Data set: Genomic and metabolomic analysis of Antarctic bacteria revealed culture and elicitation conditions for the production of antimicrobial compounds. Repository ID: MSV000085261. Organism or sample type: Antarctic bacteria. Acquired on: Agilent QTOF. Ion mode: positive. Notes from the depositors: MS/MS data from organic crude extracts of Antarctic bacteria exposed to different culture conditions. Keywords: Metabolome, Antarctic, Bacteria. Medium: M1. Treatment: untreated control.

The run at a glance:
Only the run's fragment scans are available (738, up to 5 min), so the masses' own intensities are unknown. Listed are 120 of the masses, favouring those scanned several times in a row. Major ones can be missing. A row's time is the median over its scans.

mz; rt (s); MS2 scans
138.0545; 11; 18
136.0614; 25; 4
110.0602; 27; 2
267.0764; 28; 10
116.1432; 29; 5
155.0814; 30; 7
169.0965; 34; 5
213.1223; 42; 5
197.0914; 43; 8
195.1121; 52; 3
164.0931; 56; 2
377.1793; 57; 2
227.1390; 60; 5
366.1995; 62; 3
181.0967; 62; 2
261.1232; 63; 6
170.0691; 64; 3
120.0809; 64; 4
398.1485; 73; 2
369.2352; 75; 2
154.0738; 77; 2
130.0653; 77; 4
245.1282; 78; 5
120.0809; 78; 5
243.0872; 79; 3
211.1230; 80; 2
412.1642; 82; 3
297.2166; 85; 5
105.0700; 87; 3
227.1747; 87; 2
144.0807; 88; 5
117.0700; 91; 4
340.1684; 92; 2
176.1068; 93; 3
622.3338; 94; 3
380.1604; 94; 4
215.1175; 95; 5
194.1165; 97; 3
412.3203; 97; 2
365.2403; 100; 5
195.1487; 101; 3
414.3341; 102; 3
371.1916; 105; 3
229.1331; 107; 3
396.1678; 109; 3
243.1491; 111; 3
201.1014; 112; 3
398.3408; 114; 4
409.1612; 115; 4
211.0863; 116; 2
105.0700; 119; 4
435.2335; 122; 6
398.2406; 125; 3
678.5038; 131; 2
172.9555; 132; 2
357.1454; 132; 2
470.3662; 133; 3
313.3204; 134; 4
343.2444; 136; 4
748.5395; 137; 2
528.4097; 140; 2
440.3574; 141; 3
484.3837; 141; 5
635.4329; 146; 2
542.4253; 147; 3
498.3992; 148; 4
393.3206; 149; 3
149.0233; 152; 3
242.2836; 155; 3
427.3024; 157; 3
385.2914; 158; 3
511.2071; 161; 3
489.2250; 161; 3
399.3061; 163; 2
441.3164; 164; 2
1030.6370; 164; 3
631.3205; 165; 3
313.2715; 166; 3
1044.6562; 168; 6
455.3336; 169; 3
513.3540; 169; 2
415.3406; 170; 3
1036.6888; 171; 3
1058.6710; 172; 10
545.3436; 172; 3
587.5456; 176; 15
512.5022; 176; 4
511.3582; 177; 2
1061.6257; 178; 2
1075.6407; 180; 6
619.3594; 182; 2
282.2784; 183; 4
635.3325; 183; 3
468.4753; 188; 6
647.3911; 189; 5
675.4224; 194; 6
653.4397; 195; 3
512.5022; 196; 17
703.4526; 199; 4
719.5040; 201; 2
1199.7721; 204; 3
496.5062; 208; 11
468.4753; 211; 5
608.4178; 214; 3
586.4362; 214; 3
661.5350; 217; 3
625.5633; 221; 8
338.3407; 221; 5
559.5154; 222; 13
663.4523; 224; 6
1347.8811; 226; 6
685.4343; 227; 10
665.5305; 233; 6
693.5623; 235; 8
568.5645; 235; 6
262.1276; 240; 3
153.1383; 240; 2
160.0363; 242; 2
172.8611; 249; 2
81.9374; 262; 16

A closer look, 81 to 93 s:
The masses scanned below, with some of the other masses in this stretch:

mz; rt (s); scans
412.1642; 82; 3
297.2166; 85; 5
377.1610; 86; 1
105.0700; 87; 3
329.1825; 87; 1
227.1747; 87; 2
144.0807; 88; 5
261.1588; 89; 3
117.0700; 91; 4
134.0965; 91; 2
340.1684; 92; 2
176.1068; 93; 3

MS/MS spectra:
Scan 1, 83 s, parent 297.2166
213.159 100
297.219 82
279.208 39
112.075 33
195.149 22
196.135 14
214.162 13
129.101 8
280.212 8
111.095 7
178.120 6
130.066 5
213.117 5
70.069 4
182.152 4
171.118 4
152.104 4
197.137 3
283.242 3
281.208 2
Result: Ion formula C16H29N2O3+; adduct and structure open.
Assigned peaks: m/z 112.075 C6H10NO+; m/z 129.101 C6H13N2O+; m/z 130.066 C9H8N+; m/z 178.120 C11H16NO+; m/z 182.152 C11H20NO+; m/z 195.149 C11H19N2O+; m/z 213.159 C11H21N2O2+ (C5H8O lost); m/z 279.208 C16H27N2O2+ (H2O lost); m/z 297.219 precursor

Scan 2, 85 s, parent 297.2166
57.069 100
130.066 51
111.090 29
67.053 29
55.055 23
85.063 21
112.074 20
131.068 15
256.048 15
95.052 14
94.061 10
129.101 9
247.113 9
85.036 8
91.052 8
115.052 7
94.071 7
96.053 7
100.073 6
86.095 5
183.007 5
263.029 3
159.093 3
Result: Ion formula C16H29N2O3+; adduct and structure open. This scan alone may not settle the call.
Assigned peaks: m/z 55.055 C4H7+; m/z 57.069 C4H9+; m/z 67.053 C5H7+; m/z 86.095 C5H12N+; m/z 111.090 C6H11N2+; m/z 129.101 C6H13N2O+; m/z 130.066 C9H8N+

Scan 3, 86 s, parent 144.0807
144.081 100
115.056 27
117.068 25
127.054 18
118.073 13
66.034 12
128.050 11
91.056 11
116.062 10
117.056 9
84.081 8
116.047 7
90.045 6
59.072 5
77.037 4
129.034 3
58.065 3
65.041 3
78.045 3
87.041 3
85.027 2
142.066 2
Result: Ion formula C10H10N+; adduct and structure open.
Assigned peaks: m/z 66.034 C4H4N+ (C6H6 lost); m/z 77.037 C6H5+ (C4H5N lost); m/z 116.047 C8H6N+ (C2H4 lost); m/z 117.068 C9H9+ (HCN lost); m/z 127.054 C10H7+ (NH3 lost); m/z 128.050 C9H6N+ (CH4 lost); m/z 144.081 precursor

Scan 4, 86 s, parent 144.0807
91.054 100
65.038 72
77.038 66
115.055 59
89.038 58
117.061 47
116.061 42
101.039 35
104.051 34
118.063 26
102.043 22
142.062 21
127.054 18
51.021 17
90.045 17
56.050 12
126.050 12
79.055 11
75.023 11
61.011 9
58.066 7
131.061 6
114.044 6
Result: Ion formula C10H10N+; adduct and structure open.
Assigned peaks: m/z 51.021 C4H3+ (C6H7N lost); m/z 56.050 C3H6N+ (C7H4 lost); m/z 65.038 C5H5+ (C5H5N lost); m/z 77.038 C6H5+ (C4H5N lost); m/z 79.055 C6H7+ (C4H3N lost); m/z 89.038 C7H5+ (C3H5N lost); m/z 91.054 C7H7+ (C3H3N lost); m/z 101.039 C8H5+ (C2H5N lost); m/z 115.055 C9H7+ (CH3N lost); m/z 127.054 C10H7+ (NH3 lost)

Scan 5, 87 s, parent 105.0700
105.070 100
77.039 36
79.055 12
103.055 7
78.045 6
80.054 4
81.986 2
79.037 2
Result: Ion formula C8H9+; adduct and structure open. This scan alone may not settle the call.
Assigned peaks: m/z 77.039 C6H5+ (C2H4 lost); m/z 79.055 C6H7+ (C2H2 lost); m/z 105.070 precursor

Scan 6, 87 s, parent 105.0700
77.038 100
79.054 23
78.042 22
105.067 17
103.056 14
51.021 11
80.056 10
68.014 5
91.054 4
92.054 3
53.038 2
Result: Ion formula C8H9+; adduct and structure open.
Assigned peaks: m/z 51.021 C4H3+ (C4H6 lost); m/z 77.038 C6H5+ (C2H4 lost); m/z 79.054 C6H7+ (C2H2 lost); m/z 91.054 C7H7+ (CH2 lost)

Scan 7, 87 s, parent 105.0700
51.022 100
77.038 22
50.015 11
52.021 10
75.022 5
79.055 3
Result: Ion formula C8H9+; adduct and structure open.
Assigned peaks: m/z 51.022 C4H3+ (C4H6 lost); m/z 77.038 C6H5+ (C2H4 lost)

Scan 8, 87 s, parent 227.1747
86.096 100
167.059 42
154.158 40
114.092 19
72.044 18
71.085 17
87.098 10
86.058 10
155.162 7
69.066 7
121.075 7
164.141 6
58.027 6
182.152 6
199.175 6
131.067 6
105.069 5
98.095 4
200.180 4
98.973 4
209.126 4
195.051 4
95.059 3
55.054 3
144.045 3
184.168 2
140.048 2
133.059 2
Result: Ion C12H23N2O2+, likely [M+H]+ of C12H22N2O2; structure open.
Assigned peaks: m/z 58.027 C2H4NO+; m/z 71.085 C5H11+; m/z 72.044 C3H6NO+; m/z 86.096 C5H12N+; m/z 98.095 C6H12N+; m/z 105.069 C8H9+; m/z 114.092 C6H12NO+; m/z 121.075 C7H9N2+; m/z 154.158 C10H20N+ (C2H3NO2 lost); m/z 164.141 C11H18N+ (CH5NO2 lost); m/z 182.152 C11H20NO+ (CH3NO lost)
Chance of each structure for C12H22N2O2 [M+H]+: Cyclo(L-leucyl-leucyl), CC(C)CC1NC(=O)C(CC(C)C)NC1=O 0.51; Cyclo-(Leu-Ile), CCC(C)C1N=C(O)C(CC(C)C)N=C1O 0.04; something else 0.45

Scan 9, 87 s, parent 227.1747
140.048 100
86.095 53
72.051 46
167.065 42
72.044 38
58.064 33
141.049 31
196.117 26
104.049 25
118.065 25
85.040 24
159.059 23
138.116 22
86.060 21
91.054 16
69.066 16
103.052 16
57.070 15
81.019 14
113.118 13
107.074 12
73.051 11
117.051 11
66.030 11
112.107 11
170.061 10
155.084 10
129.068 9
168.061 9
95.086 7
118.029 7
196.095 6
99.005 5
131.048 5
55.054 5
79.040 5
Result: Best ion formula, uncertain: C12H23N2O2+. This scan alone may not settle the call.
Assigned peaks: m/z 55.054 C4H7+; m/z 57.070 C4H9+; m/z 58.064 C3H8N+; m/z 72.044 C3H6NO+; m/z 85.040 C3H5N2O+; m/z 86.060 C4H8NO+; m/z 86.095 C5H12N+; m/z 91.054 C7H7+; m/z 95.086 C7H11+; m/z 103.052 C8H7+; m/z 104.049 C7H6N+; m/z 118.065 C8H8N+
Chance of each structure for C12H22N2O2 [M+H]+: Cyclo-(Leu-Ile), CCC(C)C1N=C(O)C(CC(C)C)N=C1O 0.15; something else 0.85

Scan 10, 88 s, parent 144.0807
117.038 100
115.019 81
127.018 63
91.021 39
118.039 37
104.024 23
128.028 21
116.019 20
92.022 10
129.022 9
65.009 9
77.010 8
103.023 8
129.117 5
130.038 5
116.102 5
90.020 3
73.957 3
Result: Best ion formula, uncertain: C10H10N+. This scan alone may not settle the call.

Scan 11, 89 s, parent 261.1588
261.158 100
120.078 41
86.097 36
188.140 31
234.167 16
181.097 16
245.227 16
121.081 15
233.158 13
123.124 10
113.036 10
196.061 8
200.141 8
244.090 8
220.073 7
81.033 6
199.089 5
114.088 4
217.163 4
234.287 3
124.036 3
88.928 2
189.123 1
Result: Best ion formula, uncertain: C15H21N2O2+.

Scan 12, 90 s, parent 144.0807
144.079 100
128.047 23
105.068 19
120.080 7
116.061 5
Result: Best ion formula, uncertain: C10H10N+.

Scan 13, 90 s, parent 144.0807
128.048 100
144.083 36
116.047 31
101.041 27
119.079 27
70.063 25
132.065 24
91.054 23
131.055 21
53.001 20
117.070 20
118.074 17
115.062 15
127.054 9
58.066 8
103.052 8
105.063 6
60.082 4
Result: Best ion formula, uncertain: C10H10N+.

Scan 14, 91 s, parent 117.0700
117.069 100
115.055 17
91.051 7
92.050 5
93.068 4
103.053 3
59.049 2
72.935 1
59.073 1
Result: Ion formula C9H9+; adduct and structure open. This scan alone may not settle the call.

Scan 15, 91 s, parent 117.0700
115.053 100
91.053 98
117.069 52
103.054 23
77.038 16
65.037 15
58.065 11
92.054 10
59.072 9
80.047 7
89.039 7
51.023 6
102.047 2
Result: Ion formula C9H9+; adduct and structure open.
Assigned peaks: m/z 51.023 C4H3+ (C5H6 lost); m/z 65.037 C5H5+ (C4H4 lost); m/z 77.038 C6H5+ (C3H4 lost); m/z 89.039 C7H5+ (C2H4 lost); m/z 91.053 C7H7+ (C2H2 lost); m/z 103.054 C8H7+ (CH2 lost); m/z 117.069 precursor

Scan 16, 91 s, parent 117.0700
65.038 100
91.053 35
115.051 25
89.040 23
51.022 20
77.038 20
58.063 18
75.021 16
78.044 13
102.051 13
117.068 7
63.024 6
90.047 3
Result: Ion formula C9H9+; adduct and structure open.
Assigned peaks: m/z 51.022 C4H3+ (C5H6 lost); m/z 63.024 C5H3+ (C4H6 lost); m/z 65.038 C5H5+ (C4H4 lost); m/z 77.038 C6H5+ (C3H4 lost); m/z 89.040 C7H5+ (C2H4 lost); m/z 91.053 C7H7+ (C2H2 lost); m/z 117.068 precursor

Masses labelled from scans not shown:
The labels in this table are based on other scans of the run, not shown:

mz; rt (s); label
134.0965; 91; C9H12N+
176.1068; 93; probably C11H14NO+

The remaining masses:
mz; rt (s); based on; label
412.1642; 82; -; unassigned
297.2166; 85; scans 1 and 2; C16H29N2O3+
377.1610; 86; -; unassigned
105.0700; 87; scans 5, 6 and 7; probably C8H9+
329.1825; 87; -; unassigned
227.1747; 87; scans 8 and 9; probably C12H22N2O2 [M+H]+
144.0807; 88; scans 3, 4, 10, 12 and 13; C10H10N+
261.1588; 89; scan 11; tentatively C15H21N2O2+
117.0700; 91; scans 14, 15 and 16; probably C9H9+
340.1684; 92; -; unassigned